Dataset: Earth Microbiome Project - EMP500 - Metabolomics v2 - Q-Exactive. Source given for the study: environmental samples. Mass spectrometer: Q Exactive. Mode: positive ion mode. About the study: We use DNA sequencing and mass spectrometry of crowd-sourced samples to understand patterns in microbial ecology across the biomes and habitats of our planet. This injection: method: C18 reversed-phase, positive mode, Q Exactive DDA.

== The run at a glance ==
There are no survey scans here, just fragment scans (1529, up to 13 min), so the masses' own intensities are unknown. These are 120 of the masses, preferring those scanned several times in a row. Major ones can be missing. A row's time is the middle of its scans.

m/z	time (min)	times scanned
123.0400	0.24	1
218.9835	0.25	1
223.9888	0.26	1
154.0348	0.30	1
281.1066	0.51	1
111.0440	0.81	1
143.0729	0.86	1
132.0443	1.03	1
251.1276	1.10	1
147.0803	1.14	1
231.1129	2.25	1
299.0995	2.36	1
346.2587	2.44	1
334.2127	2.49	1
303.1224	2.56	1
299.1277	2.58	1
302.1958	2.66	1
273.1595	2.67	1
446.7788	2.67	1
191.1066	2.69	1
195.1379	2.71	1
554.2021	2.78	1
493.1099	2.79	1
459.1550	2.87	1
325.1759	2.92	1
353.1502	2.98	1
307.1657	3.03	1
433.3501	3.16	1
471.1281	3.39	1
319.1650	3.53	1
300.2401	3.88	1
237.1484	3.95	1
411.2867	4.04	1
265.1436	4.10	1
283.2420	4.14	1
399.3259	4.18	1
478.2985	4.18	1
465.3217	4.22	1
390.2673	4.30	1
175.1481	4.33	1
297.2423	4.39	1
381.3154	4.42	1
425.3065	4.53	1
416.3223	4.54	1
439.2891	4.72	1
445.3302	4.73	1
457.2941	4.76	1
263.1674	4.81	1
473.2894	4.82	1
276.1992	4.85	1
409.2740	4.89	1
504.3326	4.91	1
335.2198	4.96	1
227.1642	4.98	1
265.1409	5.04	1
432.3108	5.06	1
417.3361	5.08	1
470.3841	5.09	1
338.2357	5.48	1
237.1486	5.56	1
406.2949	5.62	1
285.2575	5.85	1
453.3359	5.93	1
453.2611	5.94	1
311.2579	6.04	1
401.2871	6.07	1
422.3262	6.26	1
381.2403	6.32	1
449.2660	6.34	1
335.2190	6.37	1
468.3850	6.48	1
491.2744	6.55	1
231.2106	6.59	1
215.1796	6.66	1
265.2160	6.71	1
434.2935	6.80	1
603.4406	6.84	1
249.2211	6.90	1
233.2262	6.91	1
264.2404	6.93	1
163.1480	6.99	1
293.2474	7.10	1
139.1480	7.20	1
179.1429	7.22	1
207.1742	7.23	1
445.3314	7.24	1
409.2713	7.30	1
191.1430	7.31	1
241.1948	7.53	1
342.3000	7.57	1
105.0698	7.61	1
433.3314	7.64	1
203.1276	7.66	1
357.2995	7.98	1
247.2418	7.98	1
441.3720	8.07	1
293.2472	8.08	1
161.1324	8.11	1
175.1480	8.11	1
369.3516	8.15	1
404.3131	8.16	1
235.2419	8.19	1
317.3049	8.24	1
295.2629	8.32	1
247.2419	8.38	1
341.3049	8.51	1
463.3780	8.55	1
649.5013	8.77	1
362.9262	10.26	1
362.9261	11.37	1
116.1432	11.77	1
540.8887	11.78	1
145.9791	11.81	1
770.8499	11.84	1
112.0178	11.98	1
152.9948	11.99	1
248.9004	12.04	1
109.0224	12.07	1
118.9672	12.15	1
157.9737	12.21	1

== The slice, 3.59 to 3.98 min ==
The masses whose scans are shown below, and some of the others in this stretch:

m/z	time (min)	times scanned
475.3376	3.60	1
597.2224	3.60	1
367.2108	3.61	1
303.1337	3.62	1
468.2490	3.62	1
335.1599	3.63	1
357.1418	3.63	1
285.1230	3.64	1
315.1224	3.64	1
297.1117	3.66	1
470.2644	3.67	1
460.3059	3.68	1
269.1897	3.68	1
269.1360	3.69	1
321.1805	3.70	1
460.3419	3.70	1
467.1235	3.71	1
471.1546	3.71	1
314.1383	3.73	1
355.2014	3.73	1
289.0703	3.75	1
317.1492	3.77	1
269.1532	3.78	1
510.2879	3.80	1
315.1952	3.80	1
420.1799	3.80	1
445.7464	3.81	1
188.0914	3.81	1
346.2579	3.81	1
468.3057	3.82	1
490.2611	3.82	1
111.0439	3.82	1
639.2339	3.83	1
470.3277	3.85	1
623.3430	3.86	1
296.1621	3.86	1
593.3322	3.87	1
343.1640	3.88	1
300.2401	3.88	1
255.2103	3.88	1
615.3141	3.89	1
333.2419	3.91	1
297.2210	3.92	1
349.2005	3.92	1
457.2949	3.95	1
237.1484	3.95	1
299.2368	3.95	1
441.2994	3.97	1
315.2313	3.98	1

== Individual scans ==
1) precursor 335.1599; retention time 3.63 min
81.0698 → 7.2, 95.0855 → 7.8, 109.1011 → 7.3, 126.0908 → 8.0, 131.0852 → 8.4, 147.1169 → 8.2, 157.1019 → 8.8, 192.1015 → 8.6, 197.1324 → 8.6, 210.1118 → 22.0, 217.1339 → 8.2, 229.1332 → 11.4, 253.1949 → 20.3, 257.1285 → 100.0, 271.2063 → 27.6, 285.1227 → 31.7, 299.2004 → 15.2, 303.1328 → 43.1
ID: C17H23N2O5+; most likely C17H22N2O5 as [M+H]+. No structure assigned.
Annotated peaks:
- m/z 285.1227 C16H17N2O3+
- m/z 257.1285 C15H17N2O2+ (loss of C2H6O3)
- m/z 229.1332 C14H17N2O+
- m/z 217.1339 C13H17N2O+
- m/z 210.1118 C11H16NO3+
- m/z 197.1324 C15H17+
- m/z 192.1015 C11H14NO2+
- m/z 157.1019 C12H13+
- m/z 147.1169 C11H15+
- m/z 131.0852 C10H11+
- m/z 126.0908 C7H12NO+
- m/z 109.1011 C8H13+
- m/z 95.0855 C7H11+
- m/z 81.0698 C6H9+

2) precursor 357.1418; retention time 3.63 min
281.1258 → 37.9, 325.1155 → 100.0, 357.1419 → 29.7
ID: Appears at about the same time as scan 1, and together they fit one molecule, C17H22N2O5, as [M+H]+ there and [M+Na]+ here. The ion is then C17H22N2NaO5+.
Annotated peaks:
- m/z 357.1419 C17H22N2NaO5+ precursor
- m/z 325.1155 C16H18N2NaO4+ (loss of CH4O)
- m/z 281.1258 C15H18N2NaO2+ (loss of C2H4O3)

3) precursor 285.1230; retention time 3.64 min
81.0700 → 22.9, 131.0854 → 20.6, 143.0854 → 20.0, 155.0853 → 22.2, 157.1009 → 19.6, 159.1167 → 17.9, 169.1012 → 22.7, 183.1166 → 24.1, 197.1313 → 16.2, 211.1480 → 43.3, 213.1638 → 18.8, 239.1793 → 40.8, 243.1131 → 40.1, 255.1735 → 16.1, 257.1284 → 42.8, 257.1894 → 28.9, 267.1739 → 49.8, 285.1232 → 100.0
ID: Ion formula C16H17N2O3+; adduct and structure open. This scan alone may not settle the call.
Annotated peaks:
- m/z 285.1232 C16H17N2O3+ precursor
- m/z 257.1284 C15H17N2O2+ (loss of CO)
- m/z 243.1131 C14H15N2O2+ (loss of C2H2O)
- m/z 183.1166 C14H15+
- m/z 169.1012 C13H13+
- m/z 159.1167 C12H15+
- m/z 157.1009 C12H13+
- m/z 155.0853 C12H11+
- m/z 143.0854 C11H11+
- m/z 131.0854 C10H11+
- m/z 81.0700 C6H9+

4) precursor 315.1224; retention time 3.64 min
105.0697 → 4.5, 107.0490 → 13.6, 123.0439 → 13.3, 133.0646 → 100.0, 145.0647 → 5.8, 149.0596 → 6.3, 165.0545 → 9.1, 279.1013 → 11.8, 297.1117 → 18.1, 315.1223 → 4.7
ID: C18H19O5+; most likely C18H18O5 as [M+H]+. No structure assigned. Likely class: Furanoid lignans.
Structure candidates for C18H18O5 [M+H]+, most likely first:
- 5-Hydroxyenterolactone, O=C1OCC(Cc2cccc(O)c2)C1Cc1cc(O)cc(O)c1 0.26
- 4'-Hydroxyenterolactone, O=C1OCC(Cc2ccc(O)c(O)c2)C1Cc1cccc(O)c1 0.10
- 4-Hydroxyenterolactone, O=C1OCC(Cc2cccc(O)c2)C1Cc1ccc(O)c(O)c1 0.08
- 6'-Hydroxyenterolactone, O=C1OCC(Cc2cc(O)ccc2O)C1Cc1cccc(O)c1 0.04
- 6-Hydroxyenterolactone, O=C1OCC(Cc2cccc(O)c2)C1Cc1cc(O)ccc1O 0.04
- other 0.48
Annotated peaks:
- m/z 315.1223 C18H19O5+ precursor
- m/z 297.1117 C18H17O4+ (loss of H2O)
- m/z 279.1013 C18H15O3+ (loss of 2 H2O)
- m/z 165.0545 C9H9O3+
- m/z 149.0596 C9H9O2+
- m/z 145.0647 C10H9O+
- m/z 133.0646 C9H9O+
- m/z 123.0439 C7H7O2+
- m/z 107.0490 C7H7O+
- m/z 105.0697 C8H9+

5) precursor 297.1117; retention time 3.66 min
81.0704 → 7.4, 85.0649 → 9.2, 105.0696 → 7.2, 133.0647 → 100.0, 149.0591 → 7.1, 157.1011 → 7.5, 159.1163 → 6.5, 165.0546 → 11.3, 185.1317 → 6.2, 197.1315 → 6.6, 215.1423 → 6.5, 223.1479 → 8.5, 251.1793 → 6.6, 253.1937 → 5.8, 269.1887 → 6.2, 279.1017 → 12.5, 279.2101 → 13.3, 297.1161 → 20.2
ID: Comes out with scan 4, and together they fit one molecule, C18H18O5, as [M+H]+ there and [M+H-H2O]+ here. That would make the ion C18H17O4+.
Structure candidates for C18H16O4 [M+H]+, most likely first:
- O=C1CCc2ccc(O)c(c2)Oc2ccc(cc2)C=CCO1 0.10
- O=C1CCc2ccc(O)c(c2)Oc2cccc(c2)C=CCO1 0.03
- other 0.87
Annotated peaks:
- m/z 279.1017 C18H15O3+ (loss of H2O)
- m/z 197.1315 C15H17+ (loss of C3O4)
- m/z 165.0546 C9H9O3+
- m/z 157.1011 C12H13+
- m/z 149.0591 C9H9O2+
- m/z 133.0647 C9H9O+
- m/z 105.0696 C8H9+
- m/z 85.0649 C5H9O+
- m/z 81.0704 C6H9+

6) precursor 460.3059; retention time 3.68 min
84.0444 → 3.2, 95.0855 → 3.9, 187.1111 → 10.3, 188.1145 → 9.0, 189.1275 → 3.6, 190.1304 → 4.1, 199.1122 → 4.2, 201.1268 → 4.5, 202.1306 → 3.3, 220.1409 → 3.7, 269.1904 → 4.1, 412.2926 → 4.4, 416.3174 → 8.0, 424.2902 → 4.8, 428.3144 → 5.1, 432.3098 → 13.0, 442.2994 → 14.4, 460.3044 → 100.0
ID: Tentative composition C27H42NO5+.
Structure candidates for C27H41NO5 [M+H]+, most likely first:
- CCCCN=CC12CCC(O)CC1(O)CCC1C2CCC2(C)C(C3C=CC(=O)O3)CCC12O 0.23
- CCC(C)N=CC12CCC(O)CC1(O)CCC1C2CCC2(C)C(C3=CC(=O)OC3)CCC12O 0.11
- other 0.66
Annotated peaks:
- m/z 460.3044 C27H42NO5+ precursor
- m/z 432.3098 C26H42NO4+ (loss of CO)
- m/z 269.1904 C19H25O+
- m/z 201.1268 C14H17O+
- m/z 199.1122 C14H15O+
- m/z 189.1275 C13H17O+
- m/z 187.1111 C13H15O+
- m/z 95.0855 C7H11+
- m/z 84.0444 C4H6NO+

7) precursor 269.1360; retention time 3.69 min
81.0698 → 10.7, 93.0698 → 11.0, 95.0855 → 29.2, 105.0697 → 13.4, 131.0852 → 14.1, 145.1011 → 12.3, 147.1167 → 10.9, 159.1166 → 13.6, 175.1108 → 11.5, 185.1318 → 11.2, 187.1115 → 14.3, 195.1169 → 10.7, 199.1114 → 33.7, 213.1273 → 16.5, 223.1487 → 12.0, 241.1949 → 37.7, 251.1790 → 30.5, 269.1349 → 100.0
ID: Tentative composition C12H22NaO5+. Another ion of the same compound would help confirm this.

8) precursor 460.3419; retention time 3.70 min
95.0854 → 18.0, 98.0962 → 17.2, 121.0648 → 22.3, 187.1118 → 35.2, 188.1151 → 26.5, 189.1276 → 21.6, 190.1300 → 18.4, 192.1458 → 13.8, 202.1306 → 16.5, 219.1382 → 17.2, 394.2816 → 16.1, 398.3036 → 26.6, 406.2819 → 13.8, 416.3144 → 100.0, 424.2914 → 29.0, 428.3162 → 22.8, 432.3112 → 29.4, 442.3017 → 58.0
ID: Tentative composition C28H46NO4+.

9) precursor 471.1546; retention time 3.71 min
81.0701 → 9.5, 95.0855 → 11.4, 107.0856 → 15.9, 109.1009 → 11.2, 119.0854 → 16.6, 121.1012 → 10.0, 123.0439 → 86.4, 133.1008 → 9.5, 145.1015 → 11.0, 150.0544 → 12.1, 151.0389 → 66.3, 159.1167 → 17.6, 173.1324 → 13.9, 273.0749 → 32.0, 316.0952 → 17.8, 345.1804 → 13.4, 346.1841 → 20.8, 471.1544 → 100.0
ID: Small ions: 173.1324 C13H17+, 159.1167 C12H15+, 150.0544 C8H8NO2+, 145.1015 C11H13+, 133.1008 C10H13+, 123.0439 C7H7O2+, 119.0854 C9H11+, 109.1009 C8H13+, 107.0856 C8H11+, 95.0855 C7H11+, 81.0701 C6H9+.

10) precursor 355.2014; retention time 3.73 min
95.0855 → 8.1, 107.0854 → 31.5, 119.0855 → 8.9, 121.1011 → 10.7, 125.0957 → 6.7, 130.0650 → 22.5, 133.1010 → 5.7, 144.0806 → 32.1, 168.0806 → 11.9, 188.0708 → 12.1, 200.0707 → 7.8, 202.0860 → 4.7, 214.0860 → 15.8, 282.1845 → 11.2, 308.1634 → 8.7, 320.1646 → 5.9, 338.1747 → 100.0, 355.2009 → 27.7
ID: Ion formula C21H27N2O3+; adduct and structure open.
Annotated peaks:
- m/z 355.2009 C21H27N2O3+ precursor
- m/z 338.1747 C21H24NO3+ (loss of NH3)
- m/z 320.1646 C21H22NO2+ (loss of H2O + NH3)
- m/z 308.1634 C20H22NO2+ (loss of CH5NO)
- m/z 282.1845 C19H24NO+ (loss of C2H3NO2)
- m/z 214.0860 C13H12NO2+
- m/z 202.0860 C12H12NO2+
- m/z 200.0707 C12H10NO2+
- m/z 188.0708 C11H10NO2+
- m/z 168.0806 C12H10N+
- m/z 144.0806 C10H10N+
- m/z 133.1010 C10H13+
- m/z 130.0650 C9H8N+
- m/z 125.0957 C8H13O+
- m/z 119.0855 C9H11+
- m/z 107.0854 C8H11+
- m/z 95.0855 C7H11+

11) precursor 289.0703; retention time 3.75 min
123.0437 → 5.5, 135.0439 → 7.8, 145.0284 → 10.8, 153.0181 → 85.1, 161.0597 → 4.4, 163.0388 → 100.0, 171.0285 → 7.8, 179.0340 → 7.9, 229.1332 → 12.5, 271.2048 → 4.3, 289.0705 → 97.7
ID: [M+H]+ of C15H12O6; probably Eriodictyol, O=C1CC(c2ccc(O)c(O)c2)Oc2cc(O)cc(O)c21 or a near isomer. Likely class: Linear 1,3-diarylpropanoids.
Structure candidates for C15H12O6 [M+H]+, most likely first:
- Eriodictyol, O=C1CC(c2ccc(O)c(O)c2)Oc2cc(O)cc(O)c21 0.47
- 2',3,4,4',6'-pentahydroxychalcone, O=C(C=Cc1ccc(O)c(O)c1)c1c(O)cc(O)cc1O 0.22
- other 0.31
Annotated peaks:
- m/z 289.0705 C15H13O6+ precursor
- m/z 179.0340 C9H7O4+
- m/z 171.0285 C7H7O5+
- m/z 163.0388 C9H7O3+
- m/z 161.0597 C10H9O2+
- m/z 153.0181 C7H5O4+
- m/z 145.0284 C9H5O2+
- m/z 135.0439 C8H7O2+
- m/z 123.0437 C7H7O2+

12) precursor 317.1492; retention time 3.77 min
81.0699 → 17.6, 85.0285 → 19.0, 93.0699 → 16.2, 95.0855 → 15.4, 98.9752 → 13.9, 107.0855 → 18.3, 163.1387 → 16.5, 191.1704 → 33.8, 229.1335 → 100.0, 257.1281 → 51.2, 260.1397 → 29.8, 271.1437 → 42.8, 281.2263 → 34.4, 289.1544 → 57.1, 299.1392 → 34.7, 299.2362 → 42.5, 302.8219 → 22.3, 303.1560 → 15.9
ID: C17H21N2O4+; most likely C17H20N2O4 as [M+H]+. No structure assigned.
Annotated peaks:
- m/z 299.1392 C17H19N2O3+ (loss of H2O)
- m/z 289.1544 C16H21N2O3+ (loss of CO)
- m/z 271.1437 C16H19N2O2+ (loss of CH2O2)
- m/z 260.1397 C16H20O3+•
- m/z 257.1281 C15H17N2O2+ (loss of C2H4O2)
- m/z 229.1335 C14H17N2O+ (loss of C3H4O3)
- m/z 107.0855 C8H11+
- m/z 95.0855 C7H11+
- m/z 93.0699 C7H9+
- m/z 85.0285 C4H5O2+
- m/z 81.0699 C6H9+

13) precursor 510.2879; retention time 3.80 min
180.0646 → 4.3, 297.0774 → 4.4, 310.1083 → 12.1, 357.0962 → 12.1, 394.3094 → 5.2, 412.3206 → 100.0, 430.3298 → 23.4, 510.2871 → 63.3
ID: Tentative composition C27H44NO6S+. Likely class: Steroids and steroid derivatives.
Annotated peaks:
- m/z 510.2871 C27H44NO6S+ precursor
- m/z 412.3206 C27H42NO2+ (loss of H2O4S)
- m/z 180.0646 C9H10NO3+

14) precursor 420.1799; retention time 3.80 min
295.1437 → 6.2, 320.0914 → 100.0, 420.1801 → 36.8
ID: Tentative composition C25H26NO5+. Another ion of the same compound would help confirm this.
Annotated peaks:
- m/z 420.1801 C25H26NO5+ precursor
- m/z 320.0914 C19H14NO4+

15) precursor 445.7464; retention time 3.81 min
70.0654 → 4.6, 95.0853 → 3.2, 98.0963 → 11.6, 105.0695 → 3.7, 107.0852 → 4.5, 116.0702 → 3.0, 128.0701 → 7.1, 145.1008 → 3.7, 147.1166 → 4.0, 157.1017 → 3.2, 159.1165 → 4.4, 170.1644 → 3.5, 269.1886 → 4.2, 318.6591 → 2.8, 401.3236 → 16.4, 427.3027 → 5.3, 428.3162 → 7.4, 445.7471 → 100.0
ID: Small ions: 159.1165 C12H15+, 147.1166 C11H15+, 145.1008 C11H13+, 128.0701 C6H10NO2+, 116.0702 C5H10NO2+, 107.0852 C8H11+, 105.0695 C8H9+, 98.0963 C6H12N+, 95.0853 C7H11+, 70.0654 C4H8N+.

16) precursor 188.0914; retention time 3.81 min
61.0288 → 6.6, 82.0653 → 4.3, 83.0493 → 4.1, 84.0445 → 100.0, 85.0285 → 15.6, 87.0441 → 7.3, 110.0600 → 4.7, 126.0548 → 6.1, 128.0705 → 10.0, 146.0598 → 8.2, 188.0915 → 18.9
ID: Ion formula C8H14NO4+; adduct and structure open. Likely class: Organooxygen compounds.
Annotated peaks:
- m/z 188.0915 C8H14NO4+ precursor
- m/z 128.0705 C6H10NO2+ (loss of C2H4O2)
- m/z 126.0548 C6H8NO2+ (loss of C2H6O2)
- m/z 110.0600 C6H8NO+ (loss of C2H6O3)
- m/z 87.0441 C4H7O2+
- m/z 85.0285 C4H5O2+
- m/z 84.0445 C4H6NO+
- m/z 83.0493 C5H7O+
- m/z 82.0653 C5H8N+
- m/z 61.0288 C2H5O2+

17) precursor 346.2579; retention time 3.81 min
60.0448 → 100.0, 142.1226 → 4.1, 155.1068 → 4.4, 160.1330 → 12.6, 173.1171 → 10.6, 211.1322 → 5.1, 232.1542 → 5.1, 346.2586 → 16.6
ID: Tentative composition C18H36NO5+. This scan alone may not settle the call.
Annotated peaks:
- m/z 346.2586 C18H36NO5+ precursor
- m/z 232.1542 C11H22NO4+
- m/z 173.1171 C9H17O3+
- m/z 160.1330 C8H18NO2+
- m/z 155.1068 C9H15O2+
- m/z 142.1226 C8H16NO+
- m/z 60.0448 C2H6NO+

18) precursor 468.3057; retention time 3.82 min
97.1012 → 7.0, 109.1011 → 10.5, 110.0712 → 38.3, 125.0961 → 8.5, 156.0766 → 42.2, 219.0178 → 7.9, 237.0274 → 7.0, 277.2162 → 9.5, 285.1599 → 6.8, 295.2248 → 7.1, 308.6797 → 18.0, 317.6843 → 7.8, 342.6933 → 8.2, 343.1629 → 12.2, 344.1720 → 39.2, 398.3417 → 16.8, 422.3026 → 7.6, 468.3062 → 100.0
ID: Ion formula C24H42N3O6+; adduct and structure open. This scan alone may not settle the call.
Structure candidates for C24H41N3O6 [M+H]+, most likely first:
- O=C(O)CCCCCCCCCCCCCCCC(O)C(=O)NC(Cc1cnc[nH]1)C(=O)O (in silico) 0.08
- CCCCCCCCC1OOC(CCCCCCCC(=O)NC(Cc2cnc[nH]2)C(=O)O)O1 (in silico) 0.04
- other 0.88
Annotated peaks:
- m/z 468.3062 C24H42N3O6+ precursor
- m/z 295.2248 C16H29N3O2+•
- m/z 277.2162 C18H29O2+
- m/z 237.0274 C10H7NO6+•
- m/z 156.0766 C6H10N3O2+
- m/z 125.0961 C8H13O+
- m/z 110.0712 C5H8N3+
- m/z 109.1011 C8H13+
- m/z 97.1012 C7H13+

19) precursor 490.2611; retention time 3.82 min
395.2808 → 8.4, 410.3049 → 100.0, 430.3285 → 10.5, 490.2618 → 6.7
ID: Tentative composition C27H40NO5S+. Another ion of the same compound would help confirm this.
Annotated peaks:
- m/z 490.2618 C27H40NO5S+ precursor
- m/z 410.3049 C27H40NO2+ (loss of SO3)

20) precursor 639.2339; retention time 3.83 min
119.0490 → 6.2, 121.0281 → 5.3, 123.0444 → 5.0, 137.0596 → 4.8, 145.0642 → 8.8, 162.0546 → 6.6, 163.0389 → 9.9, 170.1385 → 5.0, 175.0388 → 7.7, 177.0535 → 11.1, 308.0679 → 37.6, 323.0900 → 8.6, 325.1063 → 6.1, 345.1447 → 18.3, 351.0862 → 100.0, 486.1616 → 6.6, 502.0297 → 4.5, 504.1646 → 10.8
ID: C36H35N2O9+; most likely C36H34N2O9 as [M+H]+. No structure assigned.
Structure candidates for C36H34N2O9 [M+H]+, most likely first:
- COc1cc(C2Oc3c(OC)cc(C=CC(=O)NC=Cc4ccc(O)cc4)cc3C2C(=O)NCC(O)c2ccc(O)cc2)ccc1O (in silico) 0.07
- COc1cc(C=C(Oc2ccc(C=CC(=O)NC=Cc3ccc(O)cc3)cc2OC)C(=O)NCC(O)c2ccc(O)cc2)ccc1O (in silico) 0.05
- other 0.88
Annotated peaks:
- m/z 504.1646 C28H26NO8+
- m/z 351.0862 C20H15O6+
- m/z 345.1447 C18H21N2O5+
- m/z 325.1063 C19H17O5+
- m/z 308.0679 C18H12O5+•
- m/z 175.0388 C10H7O3+
- m/z 163.0389 C9H7O3+
- m/z 162.0546 C9H8NO2+
- m/z 145.0642 C10H9O+
- m/z 137.0596 C8H9O2+
- m/z 123.0444 C7H7O2+
- m/z 121.0281 C7H5O2+
- m/z 119.0490 C8H7O+

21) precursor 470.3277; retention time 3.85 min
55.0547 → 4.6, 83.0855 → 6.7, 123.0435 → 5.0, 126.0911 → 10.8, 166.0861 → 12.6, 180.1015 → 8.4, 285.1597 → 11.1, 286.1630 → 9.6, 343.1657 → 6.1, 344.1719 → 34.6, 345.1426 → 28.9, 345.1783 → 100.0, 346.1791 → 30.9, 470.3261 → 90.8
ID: Small ions: 166.0861 C9H12NO2+, 126.0911 C7H12NO+, 123.0435 C7H7O2+, 83.0855 C6H11+.

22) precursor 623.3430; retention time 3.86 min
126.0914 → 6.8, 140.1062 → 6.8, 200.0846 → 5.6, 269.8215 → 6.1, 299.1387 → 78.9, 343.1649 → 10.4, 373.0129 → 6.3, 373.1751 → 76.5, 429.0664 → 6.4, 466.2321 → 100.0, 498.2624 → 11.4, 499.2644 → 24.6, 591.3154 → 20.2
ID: C34H47N4O7+; most likely C34H46N4O7 as [M+H]+. No structure assigned.
Annotated peaks:
- m/z 498.2624 C32H36NO4+
- m/z 466.2321 C26H32N3O5+
- m/z 373.1751 C20H25N2O5+
- m/z 343.1649 C19H23N2O4+
- m/z 299.1387 C17H19N2O3+
- m/z 140.1062 C8H14NO+
- m/z 126.0914 C7H12NO+

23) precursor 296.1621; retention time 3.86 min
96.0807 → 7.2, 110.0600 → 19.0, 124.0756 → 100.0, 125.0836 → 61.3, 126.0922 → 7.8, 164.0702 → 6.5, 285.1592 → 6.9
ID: Tentative composition C14H27KNO3+. Another ion of the same compound would help confirm this.
Annotated peaks:
- m/z 126.0922 C7H12NO+
- m/z 124.0756 C7H10NO+
- m/z 110.0600 C6H8NO+
- m/z 96.0807 C6H10N+

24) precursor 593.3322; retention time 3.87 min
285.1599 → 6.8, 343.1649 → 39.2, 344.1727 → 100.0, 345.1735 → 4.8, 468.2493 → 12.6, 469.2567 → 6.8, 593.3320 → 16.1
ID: C33H45N4O6+; most likely C33H44N4O6 as [M+H]+. No structure assigned. Likely class: Tetrapyrroles and derivatives.
Structure candidates for C33H44N4O6 [M+H]+, most likely first:
- CCC1=C(C)C(Cc2[nH]c(C=C3N=C(CC4NC(=O)C(C)C4CC)C(C)=C3CCC(=O)O)c(CCC(=O)O)c2C)NC1=O (in silico) 0.16
- other 0.84
Annotated peaks:
- m/z 593.3320 C33H45N4O6+ precursor
- m/z 468.2493 C26H34N3O5+
- m/z 344.1727 C19H24N2O4+•
- m/z 343.1649 C19H23N2O4+
- m/z 285.1599 C17H21N2O2+

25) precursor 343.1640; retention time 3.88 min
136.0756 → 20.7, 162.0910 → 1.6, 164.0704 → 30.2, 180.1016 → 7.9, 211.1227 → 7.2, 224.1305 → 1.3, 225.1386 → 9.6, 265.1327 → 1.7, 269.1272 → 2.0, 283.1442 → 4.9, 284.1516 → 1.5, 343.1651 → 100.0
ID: Losses from the precursor: C5H8O4 to 211.1227. Small ions: 162.0910 C10H12NO+, 136.0756 C8H10NO+.

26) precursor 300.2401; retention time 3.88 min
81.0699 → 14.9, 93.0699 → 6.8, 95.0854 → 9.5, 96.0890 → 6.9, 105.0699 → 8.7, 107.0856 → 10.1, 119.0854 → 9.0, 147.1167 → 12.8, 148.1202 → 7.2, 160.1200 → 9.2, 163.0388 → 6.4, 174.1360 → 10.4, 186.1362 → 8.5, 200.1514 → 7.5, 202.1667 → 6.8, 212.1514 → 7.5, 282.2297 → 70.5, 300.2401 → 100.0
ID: Ion formula C21H31O+; adduct and structure open. The selected precursor is its M+1 isotope peak.

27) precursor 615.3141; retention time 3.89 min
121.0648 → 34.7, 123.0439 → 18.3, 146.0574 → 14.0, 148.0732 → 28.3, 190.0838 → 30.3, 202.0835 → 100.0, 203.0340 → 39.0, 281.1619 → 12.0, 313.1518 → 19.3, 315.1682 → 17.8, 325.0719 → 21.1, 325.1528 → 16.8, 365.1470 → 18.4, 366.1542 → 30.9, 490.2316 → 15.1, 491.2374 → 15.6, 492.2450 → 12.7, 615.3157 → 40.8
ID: Elutes with scan 24, and together they fit one molecule, C33H44N4O6, as [M+H]+ there and [M+Na]+ here. Tentatively Urobilinogen, CCC1=C(C)C(Cc2[nH]c(Cc3[nH]c(CC4NC(=O)C(C)=C4CC)c(C)c3CCC(=O)O)c(CCC(=O)O)c2C)NC1=O (C33H44N4O6, [M+Na]+). Likely class: Tetrapyrroles and derivatives.
Structure candidates for C33H44N4O6 [M+Na]+, most likely first:
- Urobilinogen, CCC1=C(C)C(Cc2[nH]c(Cc3[nH]c(CC4NC(=O)C(C)=C4CC)c(C)c3CCC(=O)O)c(CCC(=O)O)c2C)NC1=O 0.59
- CCC1=C(C)C(Cc2[nH]c(Cc3[nH]c(CC4NC(=O)C(CC)=C4C)c(C)c3CCC(=O)O)c(CCC(=O)O)c2C)NC1=O 0.04
- other 0.37
Annotated peaks:
- m/z 615.3157 C33H44N4NaO6+ precursor
- m/z 491.2374 C26H34N3NaO5+•
- m/z 490.2316 C26H33N3NaO5+
- m/z 365.1470 C19H22N2NaO4+
- m/z 325.1528 C17H22N2NaO3+
- m/z 315.1682 C16H24N2NaO3+
- m/z 313.1518 C16H22N2NaO3+
- m/z 281.1619 C16H22N2NaO+
- m/z 203.0340 C11H7O4+
- m/z 202.0835 C10H13NNaO2+
- m/z 190.0838 C9H13NNaO2+
- m/z 148.0732 C7H11NNaO+
- m/z 146.0574 C7H9NNaO+
- m/z 123.0439 C7H7O2+
- m/z 121.0648 C8H9O+

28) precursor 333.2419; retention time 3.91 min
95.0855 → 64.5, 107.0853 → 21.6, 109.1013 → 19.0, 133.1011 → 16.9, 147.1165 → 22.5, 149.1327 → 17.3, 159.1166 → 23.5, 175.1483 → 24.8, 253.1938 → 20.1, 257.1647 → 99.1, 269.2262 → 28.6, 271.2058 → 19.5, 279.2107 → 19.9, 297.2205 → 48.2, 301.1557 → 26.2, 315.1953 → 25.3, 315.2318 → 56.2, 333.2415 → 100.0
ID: Ion formula C21H33O3+; adduct and structure open. Likely class: Steroids and steroid derivatives.
Structure candidates, most likely first:
- CC(O)C1CCC2C3CCC4=CC(=O)CC(O)C4(C)C3CCC12C as [M+H]+ 0.06
- CC(O)C1CCC2C3=CC(=O)C4CC(O)CCC4(C)C3CCC21C as [M+H]+ (in silico) 0.06
- CC(O)C1CCC2C3CC(=O)C4CC(O)C(O)CC4(C)C3CCC12C as [M+H-H2O]+ 0.05
- other 0.83
Annotated peaks:
- m/z 333.2415 C21H33O3+ precursor
- m/z 315.2318 C21H31O2+ (loss of H2O)
- m/z 297.2205 C21H29O+ (loss of 2 H2O)
- m/z 279.2107 C21H27+ (loss of 3 H2O)
- m/z 271.2058 C19H27O+ (loss of C2H6O2)
- m/z 269.2262 C20H29+ (loss of CH2O2 + H2O)
- m/z 175.1483 C13H19+
- m/z 159.1166 C12H15+
- m/z 149.1327 C11H17+
- m/z 147.1165 C11H15+
- m/z 133.1011 C10H13+
- m/z 109.1013 C8H13+
- m/z 107.0853 C8H11+
- m/z 95.0855 C7H11+

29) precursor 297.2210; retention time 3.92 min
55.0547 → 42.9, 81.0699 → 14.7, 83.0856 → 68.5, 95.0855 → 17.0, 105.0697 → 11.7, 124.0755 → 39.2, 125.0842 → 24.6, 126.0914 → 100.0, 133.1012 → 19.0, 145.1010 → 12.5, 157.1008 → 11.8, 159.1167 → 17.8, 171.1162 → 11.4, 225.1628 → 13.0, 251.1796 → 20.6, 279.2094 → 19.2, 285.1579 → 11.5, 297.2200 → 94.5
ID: Tentative composition C21H29O+.
Structure candidates, most likely first:
- 17alpha-hydroxypregnenolone, CC(=O)C1(O)CCC2C3CC=C4CC(O)CCC4(C)C3CCC21C as [M+H-2H2O]+ 0.12
- C=C1CC2(CC)C(=C)CCC2C2CCC3=CC(=O)CCC3C12 as [M+H]+ 0.08
- Alfaxalone, CC(=O)C1CCC2C3CCC4CC(O)CCC4(C)C3C(=O)CC12C as [M+H-2H2O]+ 0.07
- other 0.73
Annotated peaks:
- m/z 297.2200 C21H29O+ precursor
- m/z 251.1796 C19H23+ (loss of C2H6O)
- m/z 225.1628 C17H21+ (loss of C4H8O)
- m/z 171.1162 C13H15+
- m/z 159.1167 C12H15+
- m/z 157.1008 C12H13+
- m/z 145.1010 C11H13+
- m/z 133.1012 C10H13+
- m/z 105.0697 C8H9+
- m/z 95.0855 C7H11+
- m/z 83.0856 C6H11+
- m/z 81.0699 C6H9+
- m/z 55.0547 C4H7+

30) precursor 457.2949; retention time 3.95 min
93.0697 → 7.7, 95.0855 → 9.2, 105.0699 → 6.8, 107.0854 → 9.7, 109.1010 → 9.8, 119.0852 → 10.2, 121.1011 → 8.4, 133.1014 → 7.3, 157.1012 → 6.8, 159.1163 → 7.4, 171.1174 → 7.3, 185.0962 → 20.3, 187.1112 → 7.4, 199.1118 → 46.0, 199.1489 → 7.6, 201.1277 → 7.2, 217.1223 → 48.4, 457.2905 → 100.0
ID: Small ions: 159.1163 C12H15+, 157.1012 C12H13+, 133.1014 C10H13+, 119.0852 C9H11+, 109.1010 C8H13+, 107.0854 C8H11+, 105.0699 C8H9+, 95.0855 C7H11+, 93.0697 C7H9+. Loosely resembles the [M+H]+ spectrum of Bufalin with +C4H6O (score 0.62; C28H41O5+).

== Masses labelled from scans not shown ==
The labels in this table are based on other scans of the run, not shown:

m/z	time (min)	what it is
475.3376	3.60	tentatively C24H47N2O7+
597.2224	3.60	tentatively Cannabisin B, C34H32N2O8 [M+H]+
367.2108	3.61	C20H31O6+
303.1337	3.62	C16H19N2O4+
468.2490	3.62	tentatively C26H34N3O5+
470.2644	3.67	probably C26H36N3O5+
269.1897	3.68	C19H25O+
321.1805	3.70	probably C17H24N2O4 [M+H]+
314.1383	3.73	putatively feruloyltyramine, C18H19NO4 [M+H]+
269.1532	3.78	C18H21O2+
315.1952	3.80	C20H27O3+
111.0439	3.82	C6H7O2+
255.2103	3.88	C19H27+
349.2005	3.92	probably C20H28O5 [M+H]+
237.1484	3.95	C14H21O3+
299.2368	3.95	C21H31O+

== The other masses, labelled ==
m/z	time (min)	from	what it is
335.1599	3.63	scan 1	probably C17H22N2O5 [M+H]+
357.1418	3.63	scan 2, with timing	probably [M+Na]+ of the molecule that gives 335.1599 (C17H22N2O5)
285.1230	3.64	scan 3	probably C16H17N2O3+
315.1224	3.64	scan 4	probably C18H18O5 [M+H]+
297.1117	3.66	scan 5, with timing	probably [M+H-H2O]+ of the molecule that gives 315.1224 (C18H18O5)
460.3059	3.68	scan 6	tentatively C27H42NO5+
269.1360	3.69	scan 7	tentatively C12H22NaO5+
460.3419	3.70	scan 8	tentatively C28H46NO4+
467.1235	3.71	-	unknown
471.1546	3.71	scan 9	unknown
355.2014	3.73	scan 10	C21H27N2O3+
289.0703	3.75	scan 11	likely Eriodictyol or an isomer, C15H12O6 [M+H]+
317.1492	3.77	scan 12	probably C17H20N2O4 [M+H]+
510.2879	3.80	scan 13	tentatively C27H44NO6S+
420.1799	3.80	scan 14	tentatively C25H26NO5+
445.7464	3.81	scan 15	unknown
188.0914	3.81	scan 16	C8H14NO4+
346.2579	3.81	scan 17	tentatively C18H36NO5+
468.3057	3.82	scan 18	probably C24H42N3O6+
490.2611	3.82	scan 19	tentatively C27H40NO5S+
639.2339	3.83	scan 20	probably C36H34N2O9 [M+H]+
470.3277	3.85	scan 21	unknown
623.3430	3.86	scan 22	probably C34H46N4O7 [M+H]+
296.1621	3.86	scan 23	tentatively C14H27KNO3+
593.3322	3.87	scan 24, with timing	probably [M+H]+ of the molecule that gives 615.3141 (tentatively Urobilinogen)
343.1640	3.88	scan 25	unknown
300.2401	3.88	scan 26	perhaps an isotope peak of C21H31O+
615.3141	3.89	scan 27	tentatively Urobilinogen, C33H44N4O6 [M+Na]+
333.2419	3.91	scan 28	C21H33O3+
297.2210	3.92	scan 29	tentatively C21H29O+
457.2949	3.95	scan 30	unknown
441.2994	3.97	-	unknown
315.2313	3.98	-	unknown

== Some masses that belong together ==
- At 3.63 min, 2 masses probably come from one molecule, C17H22N2O5: 335.1599 [M+H]+ and 357.1418 [M+Na]+.
- At 3.64 min, 2 masses probably come from one molecule, C18H18O5: 315.1224 [M+H]+ and 297.1117 [M+H-H2O]+.
- At 3.89 min, 2 masses probably come from one molecule, tentatively Urobilinogen (C33H44N4O6): 615.3141 [M+Na]+ and 593.3322 [M+H]+.